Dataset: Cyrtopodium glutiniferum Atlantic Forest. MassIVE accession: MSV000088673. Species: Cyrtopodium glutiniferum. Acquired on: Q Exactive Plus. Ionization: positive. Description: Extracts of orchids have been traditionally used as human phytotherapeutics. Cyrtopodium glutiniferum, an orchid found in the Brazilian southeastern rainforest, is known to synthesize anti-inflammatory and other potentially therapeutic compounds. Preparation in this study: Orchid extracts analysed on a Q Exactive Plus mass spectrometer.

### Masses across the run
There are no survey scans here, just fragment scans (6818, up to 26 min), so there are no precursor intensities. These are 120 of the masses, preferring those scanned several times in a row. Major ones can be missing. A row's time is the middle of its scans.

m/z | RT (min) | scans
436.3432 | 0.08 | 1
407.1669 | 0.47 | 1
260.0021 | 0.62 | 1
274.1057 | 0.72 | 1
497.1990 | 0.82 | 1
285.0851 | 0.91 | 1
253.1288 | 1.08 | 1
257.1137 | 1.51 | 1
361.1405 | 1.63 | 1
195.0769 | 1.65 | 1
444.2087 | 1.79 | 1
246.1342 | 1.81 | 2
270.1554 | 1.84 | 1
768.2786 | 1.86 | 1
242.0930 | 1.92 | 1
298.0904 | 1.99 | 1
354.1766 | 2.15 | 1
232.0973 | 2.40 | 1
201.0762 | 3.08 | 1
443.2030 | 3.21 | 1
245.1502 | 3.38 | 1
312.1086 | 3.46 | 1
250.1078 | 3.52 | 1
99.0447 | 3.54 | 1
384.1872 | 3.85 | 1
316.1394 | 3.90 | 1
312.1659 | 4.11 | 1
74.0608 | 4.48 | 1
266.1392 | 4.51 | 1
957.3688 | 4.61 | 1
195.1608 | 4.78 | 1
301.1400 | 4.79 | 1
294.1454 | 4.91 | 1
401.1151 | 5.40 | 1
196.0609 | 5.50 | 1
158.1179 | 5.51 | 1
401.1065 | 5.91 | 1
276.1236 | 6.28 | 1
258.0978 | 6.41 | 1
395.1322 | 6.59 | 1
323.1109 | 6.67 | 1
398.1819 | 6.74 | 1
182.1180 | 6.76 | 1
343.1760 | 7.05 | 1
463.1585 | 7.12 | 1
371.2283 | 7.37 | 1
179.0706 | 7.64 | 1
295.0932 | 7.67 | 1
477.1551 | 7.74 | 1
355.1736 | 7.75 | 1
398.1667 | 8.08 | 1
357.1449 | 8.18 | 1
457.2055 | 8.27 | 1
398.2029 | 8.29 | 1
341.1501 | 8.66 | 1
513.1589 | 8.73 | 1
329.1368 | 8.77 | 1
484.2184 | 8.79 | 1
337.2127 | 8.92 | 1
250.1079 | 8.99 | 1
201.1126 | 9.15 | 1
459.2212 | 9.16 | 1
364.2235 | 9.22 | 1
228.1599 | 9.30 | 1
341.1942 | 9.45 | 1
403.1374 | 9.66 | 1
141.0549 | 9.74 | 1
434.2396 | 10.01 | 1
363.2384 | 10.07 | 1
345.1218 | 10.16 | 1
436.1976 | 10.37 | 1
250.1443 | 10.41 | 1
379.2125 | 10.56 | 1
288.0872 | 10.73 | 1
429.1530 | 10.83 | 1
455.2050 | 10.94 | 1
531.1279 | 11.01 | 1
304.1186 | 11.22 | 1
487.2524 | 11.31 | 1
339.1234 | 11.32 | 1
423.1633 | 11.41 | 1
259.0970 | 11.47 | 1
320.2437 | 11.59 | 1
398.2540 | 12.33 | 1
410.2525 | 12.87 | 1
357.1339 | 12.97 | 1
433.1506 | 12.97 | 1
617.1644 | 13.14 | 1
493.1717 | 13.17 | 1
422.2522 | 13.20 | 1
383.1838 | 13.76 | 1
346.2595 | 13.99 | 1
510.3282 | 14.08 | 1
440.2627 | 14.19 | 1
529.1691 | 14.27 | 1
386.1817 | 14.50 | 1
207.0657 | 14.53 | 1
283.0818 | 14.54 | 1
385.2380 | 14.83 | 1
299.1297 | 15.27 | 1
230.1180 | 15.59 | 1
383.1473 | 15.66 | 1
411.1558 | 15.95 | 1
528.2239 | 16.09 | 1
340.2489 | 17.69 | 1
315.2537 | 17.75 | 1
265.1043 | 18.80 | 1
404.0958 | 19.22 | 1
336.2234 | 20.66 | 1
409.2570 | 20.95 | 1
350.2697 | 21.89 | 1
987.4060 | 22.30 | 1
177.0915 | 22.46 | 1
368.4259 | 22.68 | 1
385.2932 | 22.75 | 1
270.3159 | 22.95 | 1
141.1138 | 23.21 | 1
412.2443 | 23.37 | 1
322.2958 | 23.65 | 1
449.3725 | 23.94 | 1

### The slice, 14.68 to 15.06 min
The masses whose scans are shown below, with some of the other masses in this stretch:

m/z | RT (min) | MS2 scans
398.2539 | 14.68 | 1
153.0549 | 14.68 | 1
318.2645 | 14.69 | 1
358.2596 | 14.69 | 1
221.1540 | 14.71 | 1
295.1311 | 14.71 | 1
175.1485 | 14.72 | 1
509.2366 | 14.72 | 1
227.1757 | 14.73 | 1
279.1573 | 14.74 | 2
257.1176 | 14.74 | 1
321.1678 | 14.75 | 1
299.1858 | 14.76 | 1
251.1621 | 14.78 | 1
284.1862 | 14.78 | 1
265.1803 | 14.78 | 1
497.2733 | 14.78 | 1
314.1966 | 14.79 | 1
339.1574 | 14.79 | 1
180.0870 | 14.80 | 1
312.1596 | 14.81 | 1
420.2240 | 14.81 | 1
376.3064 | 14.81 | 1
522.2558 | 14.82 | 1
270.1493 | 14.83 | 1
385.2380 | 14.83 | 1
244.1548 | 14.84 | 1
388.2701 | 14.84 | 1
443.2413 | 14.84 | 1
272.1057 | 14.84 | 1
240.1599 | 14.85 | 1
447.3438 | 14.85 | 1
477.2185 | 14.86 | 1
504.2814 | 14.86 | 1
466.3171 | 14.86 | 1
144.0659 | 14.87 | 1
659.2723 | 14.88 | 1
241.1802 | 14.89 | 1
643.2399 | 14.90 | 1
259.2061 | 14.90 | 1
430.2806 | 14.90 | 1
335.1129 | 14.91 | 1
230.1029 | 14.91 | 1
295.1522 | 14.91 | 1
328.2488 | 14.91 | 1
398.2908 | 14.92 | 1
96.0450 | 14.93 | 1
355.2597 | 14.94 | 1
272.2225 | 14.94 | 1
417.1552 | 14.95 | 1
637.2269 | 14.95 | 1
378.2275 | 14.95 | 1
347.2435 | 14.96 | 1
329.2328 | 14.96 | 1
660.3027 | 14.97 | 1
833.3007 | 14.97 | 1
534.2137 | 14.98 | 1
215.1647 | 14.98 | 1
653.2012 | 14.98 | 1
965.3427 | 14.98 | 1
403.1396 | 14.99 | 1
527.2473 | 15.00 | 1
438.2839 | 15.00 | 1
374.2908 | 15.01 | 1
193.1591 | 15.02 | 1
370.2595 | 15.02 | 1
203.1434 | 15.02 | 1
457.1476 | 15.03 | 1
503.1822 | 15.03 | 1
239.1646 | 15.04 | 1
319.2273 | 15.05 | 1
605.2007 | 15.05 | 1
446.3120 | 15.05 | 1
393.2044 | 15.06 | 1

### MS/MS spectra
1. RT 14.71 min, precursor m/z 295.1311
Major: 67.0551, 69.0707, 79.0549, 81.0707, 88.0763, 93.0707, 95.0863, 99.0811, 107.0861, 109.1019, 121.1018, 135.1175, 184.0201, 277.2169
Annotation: Small ions: 135.1175 C10H15+, 121.1018 C9H13+, 109.1019 C8H13+, 107.0861 C8H11+, 99.0811 C6H11O+, 95.0863 C7H11+, 93.0707 C7H9+, 88.0763 C4H10NO+, 81.0707 C6H9+, 79.0549 C6H7+. No confident formula. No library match.

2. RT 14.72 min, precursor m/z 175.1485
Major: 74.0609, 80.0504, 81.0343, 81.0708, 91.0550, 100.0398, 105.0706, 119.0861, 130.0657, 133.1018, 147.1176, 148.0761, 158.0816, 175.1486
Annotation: Mass differences fit C2H4 to 147.1176, C3H6 to 133.1018, C4H8 to 119.0861. Small ions: 147.1176 C11H15+, 133.1018 C10H13+, 119.0861 C9H11+, 105.0706 C8H9+, 91.0550 C7H7+, 81.0708 C6H9+. No confident formula. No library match.

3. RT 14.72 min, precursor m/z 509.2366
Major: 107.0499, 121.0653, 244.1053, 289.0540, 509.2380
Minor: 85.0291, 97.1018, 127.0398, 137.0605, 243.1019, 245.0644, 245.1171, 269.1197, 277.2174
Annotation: Likely formula C24H38O10 ([M+Na]+, ion C24H38NaO10+). This scan alone may not settle the call.
Assigned peaks: 509.2380 = C24H38NaO10+ (precursor); 289.0540 = C9H14NaO9+; 277.2174 = C18H29O2+; 245.1171 = C13H18NaO3+; 245.0644 = C8H14NaO7+; 243.1019 = C15H15O3+; 137.0605 = C8H9O2+; 127.0398 = C6H7O3+; 121.0653 = C8H9O+; 107.0499 = C7H7O+; 97.1018 = C7H13+; 85.0291 = C4H5O2+

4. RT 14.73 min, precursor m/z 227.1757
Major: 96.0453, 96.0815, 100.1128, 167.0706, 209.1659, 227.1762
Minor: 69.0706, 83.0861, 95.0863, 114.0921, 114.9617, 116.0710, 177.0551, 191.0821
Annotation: Ion formula C12H23N2O2+; adduct and structure open. This scan alone may not settle the call.
Assigned peaks: 227.1762 = C12H23N2O2+ (precursor); 209.1659 = C12H21N2O+; 116.0710 = C5H10NO2+; 114.0921 = C6H12NO+; 100.1128 = C6H14N+; 96.0815 = C6H10N+; 96.0453 = C5H6NO+; 95.0863 = C7H11+; 83.0861 = C6H11+; 69.0706 = C5H9+

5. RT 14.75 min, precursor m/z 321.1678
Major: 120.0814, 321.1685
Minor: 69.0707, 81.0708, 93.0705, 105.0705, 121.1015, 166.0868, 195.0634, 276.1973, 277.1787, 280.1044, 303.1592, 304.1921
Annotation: Mass differences fit CO2 to 277.1787. Small ions: 121.1015 C9H13+, 120.0814 C8H10N+, 105.0705 C8H9+, 93.0705 C7H9+, 81.0708 C6H9+, 69.0707 C5H9+. No confident formula. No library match.

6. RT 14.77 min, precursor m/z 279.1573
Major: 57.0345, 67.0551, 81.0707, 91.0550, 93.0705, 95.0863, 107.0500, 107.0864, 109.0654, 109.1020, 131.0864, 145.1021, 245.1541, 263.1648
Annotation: Ion formula C14H24NaO4+; adduct and structure open. This scan alone may not settle the call.
Assigned peaks: 145.1021 = C11H13+; 131.0864 = C10H11+; 109.1020 = C8H13+; 109.0654 = C7H9O+; 107.0864 = C8H11+; 107.0500 = C7H7O+; 95.0863 = C7H11+; 93.0705 = C7H9+; 91.0550 = C7H7+; 81.0707 = C6H9+; 67.0551 = C5H7+; 57.0345 = C3H5O+

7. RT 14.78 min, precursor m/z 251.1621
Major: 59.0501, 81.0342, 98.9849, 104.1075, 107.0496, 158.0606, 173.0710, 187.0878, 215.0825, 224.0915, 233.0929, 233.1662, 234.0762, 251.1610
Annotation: Small ions: 104.1075 C5H14NO+. No confident formula. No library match.

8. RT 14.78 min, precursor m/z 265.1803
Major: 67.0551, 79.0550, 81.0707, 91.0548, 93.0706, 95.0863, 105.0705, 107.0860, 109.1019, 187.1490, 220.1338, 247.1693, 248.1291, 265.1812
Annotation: Ion formula C16H25O3+; adduct and structure open.
Assigned peaks: 265.1812 = C16H25O3+ (precursor); 187.1490 = C14H19+; 109.1019 = C8H13+; 107.0860 = C8H11+; 105.0705 = C8H9+; 95.0863 = C7H11+; 93.0706 = C7H9+; 91.0548 = C7H7+; 81.0707 = C6H9+; 79.0550 = C6H7+; 67.0551 = C5H7+

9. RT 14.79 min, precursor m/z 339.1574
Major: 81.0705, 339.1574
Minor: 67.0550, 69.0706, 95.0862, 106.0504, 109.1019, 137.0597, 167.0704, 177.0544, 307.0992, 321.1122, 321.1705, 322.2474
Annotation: Small ions: 109.1019 C8H13+, 106.0504 C3H8NO3+, 95.0862 C7H11+, 81.0705 C6H9+, 69.0706 C5H9+, 67.0550 C5H7+. No confident formula. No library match.

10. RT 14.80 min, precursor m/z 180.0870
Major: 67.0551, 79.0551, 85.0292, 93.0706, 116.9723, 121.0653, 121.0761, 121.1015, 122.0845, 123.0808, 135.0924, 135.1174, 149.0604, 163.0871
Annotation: Ion formula C6H14NO5+; adduct and structure open. Another ion of the same compound would help confirm this. Some main peaks are unassigned, so the spectrum may be mixed.

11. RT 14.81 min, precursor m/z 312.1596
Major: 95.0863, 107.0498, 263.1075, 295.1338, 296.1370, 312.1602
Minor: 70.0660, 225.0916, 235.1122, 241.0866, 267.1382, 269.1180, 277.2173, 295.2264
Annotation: Reads as metal adduct ion.

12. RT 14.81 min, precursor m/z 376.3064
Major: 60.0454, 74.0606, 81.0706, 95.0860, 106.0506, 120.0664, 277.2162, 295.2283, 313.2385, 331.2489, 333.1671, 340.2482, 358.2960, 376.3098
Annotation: Ion formula probably C20H42NO5+.
Assigned peaks: 376.3098 = C20H42NO5+ (precursor); 331.2489 = C18H35O5+; 313.2385 = C18H33O4+; 295.2283 = C18H31O3+; 120.0664 = C4H10NO3+; 106.0506 = C3H8NO3+; 95.0860 = C7H11+; 81.0706 = C6H9+; 74.0606 = C3H8NO+; 60.0454 = C2H6NO+

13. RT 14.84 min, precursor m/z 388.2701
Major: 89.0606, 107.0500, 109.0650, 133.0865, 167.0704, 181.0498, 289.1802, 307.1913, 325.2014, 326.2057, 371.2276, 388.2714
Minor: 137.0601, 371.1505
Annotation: Ion formula probably C20H38NO6+. Another ion of the same compound would help confirm this.
Assigned peaks: 388.2714 = C20H38NO6+ (precursor); 307.1913 = C18H27O4+; 181.0498 = C9H9O4+; 167.0704 = C9H11O3+; 137.0601 = C8H9O2+; 133.0865 = C6H13O3+; 109.0650 = C7H9O+; 107.0500 = C7H7O+; 89.0606 = C4H9O2+

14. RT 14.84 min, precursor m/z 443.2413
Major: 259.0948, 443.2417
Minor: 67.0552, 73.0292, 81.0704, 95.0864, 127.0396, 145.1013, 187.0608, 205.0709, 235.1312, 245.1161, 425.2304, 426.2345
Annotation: A weak lead: FA 24:6;O4, C24H36O6, [M+Na]+.
Assigned peaks: 443.2417 = C24H36NaO6+ (precursor); 259.0948 = C13H16NaO4+; 245.1161 = C13H18NaO3+; 235.1312 = C12H20NaO3+; 205.0709 = C8H13O6+; 187.0608 = C8H11O5+; 145.1013 = C11H13+; 127.0396 = C6H7O3+; 95.0864 = C7H11+; 81.0704 = C6H9+; 73.0292 = C3H5O2+; 67.0552 = C5H7+

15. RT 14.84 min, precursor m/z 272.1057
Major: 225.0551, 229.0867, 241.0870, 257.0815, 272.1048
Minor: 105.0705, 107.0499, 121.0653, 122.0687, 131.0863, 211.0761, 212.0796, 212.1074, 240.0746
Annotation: Mass differences fit C2H8NO4P to 131.0863. Small ions: 131.0863 C10H11+, 121.0653 C8H9O+, 107.0499 C7H7O+, 105.0705 C8H9+. No confident formula. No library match.

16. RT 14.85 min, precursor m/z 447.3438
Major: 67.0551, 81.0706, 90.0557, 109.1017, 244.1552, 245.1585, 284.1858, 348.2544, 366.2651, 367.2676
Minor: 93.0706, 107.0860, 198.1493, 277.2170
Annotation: Ion formula probably C23H47N2O6+.
Assigned peaks: 366.2651 = C21H36NO4+; 348.2544 = C21H34NO3+; 244.1552 = C12H22NO4+; 198.1493 = C11H20NO2+; 109.1017 = C8H13+; 107.0860 = C8H11+; 93.0706 = C7H9+; 90.0557 = C3H8NO2+; 81.0706 = C6H9+; 67.0551 = C5H7+

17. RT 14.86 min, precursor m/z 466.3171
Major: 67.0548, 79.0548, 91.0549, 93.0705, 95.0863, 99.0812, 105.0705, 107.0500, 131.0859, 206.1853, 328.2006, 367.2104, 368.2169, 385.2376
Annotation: Ion formula probably C26H44NO6+.

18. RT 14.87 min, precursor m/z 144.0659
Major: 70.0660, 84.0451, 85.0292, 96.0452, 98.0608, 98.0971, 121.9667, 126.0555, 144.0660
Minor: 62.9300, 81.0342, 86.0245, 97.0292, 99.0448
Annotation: Ion formula C6H10NO3+; adduct and structure open.
Assigned peaks: 144.0660 = C6H10NO3+ (precursor); 126.0555 = C6H8NO2+; 99.0448 = C5H7O2+; 98.0608 = C5H8NO+; 97.0292 = C5H5O2+; 96.0452 = C5H6NO+; 86.0245 = C3H4NO2+; 85.0292 = C4H5O2+; 84.0451 = C4H6NO+; 81.0342 = C5H5O+; 70.0660 = C4H8N+

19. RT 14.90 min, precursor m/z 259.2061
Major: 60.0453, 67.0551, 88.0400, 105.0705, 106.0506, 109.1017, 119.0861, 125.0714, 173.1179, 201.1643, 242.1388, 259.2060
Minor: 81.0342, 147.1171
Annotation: Ion formula C18H27O+; adduct and structure open. Some main peaks are unassigned, so the spectrum may be mixed.

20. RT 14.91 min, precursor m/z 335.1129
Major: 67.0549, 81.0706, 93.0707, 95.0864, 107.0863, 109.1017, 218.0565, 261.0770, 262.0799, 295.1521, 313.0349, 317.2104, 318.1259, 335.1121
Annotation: Ion formula C17H19O7+; adduct and structure open. This scan alone may not settle the call.

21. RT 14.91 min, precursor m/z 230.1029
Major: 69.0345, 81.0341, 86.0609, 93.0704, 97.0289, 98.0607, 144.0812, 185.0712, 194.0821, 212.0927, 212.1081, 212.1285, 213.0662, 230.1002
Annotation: Ion formula C10H16NO5+; adduct and structure open.
Assigned peaks: 212.0927 = C10H14NO4+; 194.0821 = C10H12NO3+; 98.0607 = C5H8NO+; 97.0289 = C5H5O2+; 93.0704 = C7H9+; 86.0609 = C4H8NO+; 81.0341 = C5H5O+; 69.0345 = C4H5O+

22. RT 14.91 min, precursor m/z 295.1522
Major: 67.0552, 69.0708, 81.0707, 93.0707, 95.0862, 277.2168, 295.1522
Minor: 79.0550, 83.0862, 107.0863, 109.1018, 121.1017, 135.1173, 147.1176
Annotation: Ion formula probably C14H24NaO5+.
Assigned peaks: 295.1522 = C14H24NaO5+ (precursor); 147.1176 = C11H15+; 135.1173 = C10H15+; 121.1017 = C9H13+; 109.1018 = C8H13+; 107.0863 = C8H11+; 95.0862 = C7H11+; 93.0707 = C7H9+; 83.0862 = C6H11+; 81.0707 = C6H9+; 79.0550 = C6H7+; 69.0708 = C5H9+; 67.0552 = C5H7+

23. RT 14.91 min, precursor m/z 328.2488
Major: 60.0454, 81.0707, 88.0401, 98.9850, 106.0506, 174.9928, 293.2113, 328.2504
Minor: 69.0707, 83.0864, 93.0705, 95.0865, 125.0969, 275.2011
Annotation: Likely formula C18H33NO4 ([M+H]+, ion C18H34NO4+). Class: Carboxylic acids and derivatives.
Assigned peaks: 328.2504 = C18H34NO4+ (precursor); 275.2011 = C18H27O2+; 125.0969 = C8H13O+; 106.0506 = C3H8NO3+; 95.0865 = C7H11+; 93.0705 = C7H9+; 88.0401 = C3H6NO2+; 83.0864 = C6H11+; 81.0707 = C6H9+; 69.0707 = C5H9+; 60.0454 = C2H6NO+

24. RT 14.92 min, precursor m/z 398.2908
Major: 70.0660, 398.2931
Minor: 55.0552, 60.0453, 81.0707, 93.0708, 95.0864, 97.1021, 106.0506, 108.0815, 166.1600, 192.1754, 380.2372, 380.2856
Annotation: Likely formula C22H39NO5 ([M+H]+, ion C22H40NO5+).
Assigned peaks: 398.2931 = C22H40NO5+ (precursor); 192.1754 = C13H22N+; 166.1600 = C11H20N+; 108.0815 = C7H10N+; 106.0506 = C3H8NO3+; 97.1021 = C7H13+; 95.0864 = C7H11+; 93.0708 = C7H9+; 81.0707 = C6H9+; 70.0660 = C4H8N+; 60.0453 = C2H6NO+; 55.0552 = C4H7+

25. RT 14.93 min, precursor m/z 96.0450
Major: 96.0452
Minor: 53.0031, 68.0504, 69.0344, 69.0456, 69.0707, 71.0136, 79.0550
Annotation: Mass differences fit HCN to 69.0344, CO to 68.0504. No confident formula. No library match.

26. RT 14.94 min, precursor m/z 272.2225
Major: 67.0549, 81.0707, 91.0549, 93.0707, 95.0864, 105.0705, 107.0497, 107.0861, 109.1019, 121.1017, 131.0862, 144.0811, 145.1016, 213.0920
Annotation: Likely formula C15H26O3 ([M+NH4]+, ion C15H30NO3+).
Assigned peaks: 145.1016 = C11H13+; 131.0862 = C10H11+; 121.1017 = C9H13+; 109.1019 = C8H13+; 107.0861 = C8H11+; 107.0497 = C7H7O+; 105.0705 = C8H9+; 95.0864 = C7H11+; 93.0707 = C7H9+; 91.0549 = C7H7+; 81.0707 = C6H9+; 67.0549 = C5H7+

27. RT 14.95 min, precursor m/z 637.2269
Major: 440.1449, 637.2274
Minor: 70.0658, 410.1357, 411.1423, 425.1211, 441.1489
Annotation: Likely formula C32H38O12 ([M+Na]+, ion C32H38NaO12+).

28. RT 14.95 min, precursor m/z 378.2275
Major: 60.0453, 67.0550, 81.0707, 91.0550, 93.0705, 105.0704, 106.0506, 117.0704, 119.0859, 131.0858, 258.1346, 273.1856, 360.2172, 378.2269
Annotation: Mass differences fit H2O to 360.2172. Small ions: 131.0858 C10H11+, 119.0859 C9H11+, 117.0704 C9H9+, 106.0506 C3H8NO3+, 105.0704 C8H9+, 93.0705 C7H9+, 91.0550 C7H7+, 81.0707 C6H9+, 67.0550 C5H7+. No confident formula. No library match.

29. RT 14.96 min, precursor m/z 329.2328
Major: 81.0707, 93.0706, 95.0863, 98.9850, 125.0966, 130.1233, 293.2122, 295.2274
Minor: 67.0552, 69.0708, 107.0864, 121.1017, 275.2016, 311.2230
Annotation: Ion formula C18H33O5+; adduct and structure open. Some main peaks are unassigned, so the spectrum may be mixed.

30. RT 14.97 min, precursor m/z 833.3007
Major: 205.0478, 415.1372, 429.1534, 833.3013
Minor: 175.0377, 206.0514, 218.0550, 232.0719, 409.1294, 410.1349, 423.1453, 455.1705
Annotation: [M+Na]+ of C42H50O16; a weak lead is COc1cc(C(O)C(CO)Oc2c(OC)cc(C(O)C(CO)Oc3c(OC)cc(C4Oc5c(OC)cc(C=CCO)cc5C4CO)cc3OC)cc2OC)ccc1O or something close to it.
Ranked candidates for C42H50O16 [M+Na]+: 31% COc1cc(C(O)C(CO)Oc2c(OC)cc(C(O)C(CO)Oc3c(OC)cc(C4Oc5c(OC)cc(C=CCO)cc5C4CO)cc3OC)cc2OC)ccc1O; 5% COc1cc(C(O)C(CO)Oc2c(OC)cc(C3OCC4C(c5cc(OC)c(OC(CO)C(O)c6ccc(O)c(OC)c6)c(OC)c5)OCC34)cc2OC)ccc1O; 4% Phyllostadimer A, COc1cc(C(O)C2COC(c3cc(OC)c(O)c(OC)c3)C(C3COC(C(O)c4ccc(O)c(OC)c4)COC3c3cc(OC)c(O)c(OC)c3)CO2)ccc1O; 4% COc1cc(C(O)C(CO)Oc2c(OC)cc(C3OCC4C(c5cc(OC)c(OC(CO)C(O)c6cccc(O)c6OC)c(OC)c5)OCC34)cc2OC)ccc1O; 56% not listed
Assigned peaks: 833.3013 = C42H50NaO16+ (precursor); 455.1705 = C23H28NaO8+; 429.1534 = C21H26NaO8+; 423.1453 = C24H23O7+; 409.1294 = C23H21O7+; 232.0719 = C11H13NaO4+•; 205.0478 = C9H10NaO4+; 175.0377 = C8H8NaO3+

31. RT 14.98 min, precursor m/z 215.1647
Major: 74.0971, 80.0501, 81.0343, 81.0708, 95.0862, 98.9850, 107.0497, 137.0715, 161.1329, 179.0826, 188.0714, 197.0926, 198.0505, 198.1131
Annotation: Mass differences fit 3 H2O to 161.1329. Small ions: 95.0862 C7H11+, 81.0708 C6H9+. No confident formula. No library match.

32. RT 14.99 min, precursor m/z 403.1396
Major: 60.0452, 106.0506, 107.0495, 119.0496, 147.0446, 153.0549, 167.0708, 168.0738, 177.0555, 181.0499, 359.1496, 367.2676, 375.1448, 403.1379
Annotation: Ion formula probably C21H23O8+.
Assigned peaks: 403.1379 = C21H23O8+ (precursor); 375.1448 = C20H23O7+; 181.0499 = C9H9O4+; 177.0555 = C10H9O3+; 167.0708 = C9H11O3+; 153.0549 = C8H9O3+; 147.0446 = C9H7O2+; 119.0496 = C8H7O+; 107.0495 = C7H7O+

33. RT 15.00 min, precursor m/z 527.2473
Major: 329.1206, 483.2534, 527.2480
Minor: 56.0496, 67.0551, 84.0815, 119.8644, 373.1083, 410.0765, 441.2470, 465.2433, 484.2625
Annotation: Small ions: 84.0815 C5H10N+, 67.0551 C5H7+, 56.0496 C3H6N+. No confident formula. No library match.

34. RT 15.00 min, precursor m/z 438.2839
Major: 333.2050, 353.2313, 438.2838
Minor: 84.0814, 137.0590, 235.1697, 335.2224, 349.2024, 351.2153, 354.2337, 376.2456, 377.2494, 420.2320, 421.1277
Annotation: Small ions: 84.0814 C5H10N+. No confident formula. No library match.

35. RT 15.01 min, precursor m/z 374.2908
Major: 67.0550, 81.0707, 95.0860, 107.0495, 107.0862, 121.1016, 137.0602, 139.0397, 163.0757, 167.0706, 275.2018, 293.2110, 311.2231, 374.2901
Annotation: Ion formula probably C20H40NO5+.
Assigned peaks: 374.2901 = C20H40NO5+ (precursor); 311.2231 = C18H31O4+; 275.2018 = C18H27O2+; 167.0706 = C9H11O3+; 163.0757 = C10H11O2+; 139.0397 = C7H7O3+; 137.0602 = C8H9O2+; 121.1016 = C9H13+; 107.0862 = C8H11+; 107.0495 = C7H7O+; 95.0860 = C7H11+; 81.0707 = C6H9+; 67.0550 = C5H7+

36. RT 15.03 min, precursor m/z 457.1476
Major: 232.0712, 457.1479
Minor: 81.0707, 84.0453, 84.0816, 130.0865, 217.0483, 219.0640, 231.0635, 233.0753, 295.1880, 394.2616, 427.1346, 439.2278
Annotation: Small ions: 130.0865 C6H12NO2+, 84.0816 C5H10N+. No confident formula. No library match.

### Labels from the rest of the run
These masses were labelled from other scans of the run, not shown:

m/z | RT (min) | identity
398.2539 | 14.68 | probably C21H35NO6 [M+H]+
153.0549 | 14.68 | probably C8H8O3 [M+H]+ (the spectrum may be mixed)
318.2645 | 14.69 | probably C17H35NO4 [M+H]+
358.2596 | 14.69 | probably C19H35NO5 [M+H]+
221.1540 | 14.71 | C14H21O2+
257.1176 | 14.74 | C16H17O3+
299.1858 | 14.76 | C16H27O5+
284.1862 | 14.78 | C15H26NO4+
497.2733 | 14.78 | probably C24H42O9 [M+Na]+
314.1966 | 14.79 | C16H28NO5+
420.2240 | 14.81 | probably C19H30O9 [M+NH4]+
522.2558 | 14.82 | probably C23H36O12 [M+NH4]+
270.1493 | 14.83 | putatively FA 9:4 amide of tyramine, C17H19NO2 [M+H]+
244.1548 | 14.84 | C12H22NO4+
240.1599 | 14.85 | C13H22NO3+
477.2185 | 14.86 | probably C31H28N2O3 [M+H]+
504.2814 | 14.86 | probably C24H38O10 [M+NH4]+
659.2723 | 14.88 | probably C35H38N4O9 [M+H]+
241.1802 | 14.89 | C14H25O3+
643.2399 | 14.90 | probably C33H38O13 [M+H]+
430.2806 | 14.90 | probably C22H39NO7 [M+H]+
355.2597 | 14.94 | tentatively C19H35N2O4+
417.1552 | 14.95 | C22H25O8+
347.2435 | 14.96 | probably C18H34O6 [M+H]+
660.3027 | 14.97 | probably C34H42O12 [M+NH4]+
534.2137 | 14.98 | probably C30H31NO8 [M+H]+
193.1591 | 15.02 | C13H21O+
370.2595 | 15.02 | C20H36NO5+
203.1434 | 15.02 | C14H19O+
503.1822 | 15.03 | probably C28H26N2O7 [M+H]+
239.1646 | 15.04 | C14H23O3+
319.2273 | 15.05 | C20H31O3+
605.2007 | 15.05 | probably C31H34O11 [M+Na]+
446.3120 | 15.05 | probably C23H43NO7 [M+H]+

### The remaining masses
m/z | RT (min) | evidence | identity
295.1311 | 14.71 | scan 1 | no label
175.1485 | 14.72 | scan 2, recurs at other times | no label (perhaps background, or a peak's tail)
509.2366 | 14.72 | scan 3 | probably C24H38O10 [M+Na]+
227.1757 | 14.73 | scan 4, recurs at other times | probably C12H23N2O2+ (perhaps background, or a peak's tail)
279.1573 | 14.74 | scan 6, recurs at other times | probably C14H24NaO4+ (perhaps background, or a peak's tail)
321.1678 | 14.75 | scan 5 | no label
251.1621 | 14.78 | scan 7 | no label
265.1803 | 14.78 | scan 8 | C16H25O3+
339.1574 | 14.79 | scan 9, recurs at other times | no label (perhaps background, or a peak's tail)
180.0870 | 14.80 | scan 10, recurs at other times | probably C6H14NO5+ (the spectrum may be mixed) (perhaps background, or a peak's tail)
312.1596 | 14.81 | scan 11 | probably a metal adduct ion
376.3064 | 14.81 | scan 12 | tentatively C20H42NO5+
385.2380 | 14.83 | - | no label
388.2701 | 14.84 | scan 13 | tentatively C20H38NO6+
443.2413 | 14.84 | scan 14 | tentatively FA 24:6;O4, C24H36O6 [M+Na]+
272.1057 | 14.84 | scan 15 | no label
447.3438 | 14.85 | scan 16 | tentatively C23H47N2O6+
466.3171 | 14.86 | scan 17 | tentatively C26H44NO6+
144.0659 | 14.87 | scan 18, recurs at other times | C6H10NO3+ (perhaps background, or a peak's tail)
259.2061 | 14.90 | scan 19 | probably C18H27O+ (the spectrum may be mixed)
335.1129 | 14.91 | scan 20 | probably C17H19O7+
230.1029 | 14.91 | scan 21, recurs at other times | C10H16NO5+ (perhaps background, or a peak's tail)
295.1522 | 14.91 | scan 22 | tentatively C14H24NaO5+
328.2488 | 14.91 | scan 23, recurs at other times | probably C18H33NO4 [M+H]+ (perhaps background, or a peak's tail)
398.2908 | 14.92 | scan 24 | probably C22H39NO5 [M+H]+
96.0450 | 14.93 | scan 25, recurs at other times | no label (perhaps background, or a peak's tail)
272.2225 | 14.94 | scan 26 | probably C15H26O3 [M+NH4]+
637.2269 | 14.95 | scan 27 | probably C32H38O12 [M+Na]+
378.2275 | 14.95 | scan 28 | no label
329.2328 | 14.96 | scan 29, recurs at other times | probably C18H33O5+ (the spectrum may be mixed) (perhaps background, or a peak's tail)
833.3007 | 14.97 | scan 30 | tentatively COc1cc(C(O)C(CO)Oc2c(OC)cc(C(O)C(CO)Oc3c(OC)cc(C4Oc5c(OC)cc(C=CCO)cc5C4CO)cc3OC)cc2OC)ccc1O or an isomer, C42H50O16 [M+Na]+
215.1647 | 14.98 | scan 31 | no label
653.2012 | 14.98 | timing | probably [M+K]+ of the molecule that gives 637.2269 (C32H38O12)
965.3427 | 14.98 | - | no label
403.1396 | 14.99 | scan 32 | tentatively C21H23O8+
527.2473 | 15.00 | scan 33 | no label
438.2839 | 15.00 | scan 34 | no label
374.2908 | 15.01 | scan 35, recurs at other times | tentatively C20H40NO5+ (perhaps background, or a peak's tail)
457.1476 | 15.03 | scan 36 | no label
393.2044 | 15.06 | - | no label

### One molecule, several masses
- At 14.95 min, 2 masses probably come from one molecule, C32H38O12: 637.2269 [M+Na]+ and 653.2012 [M+K]+.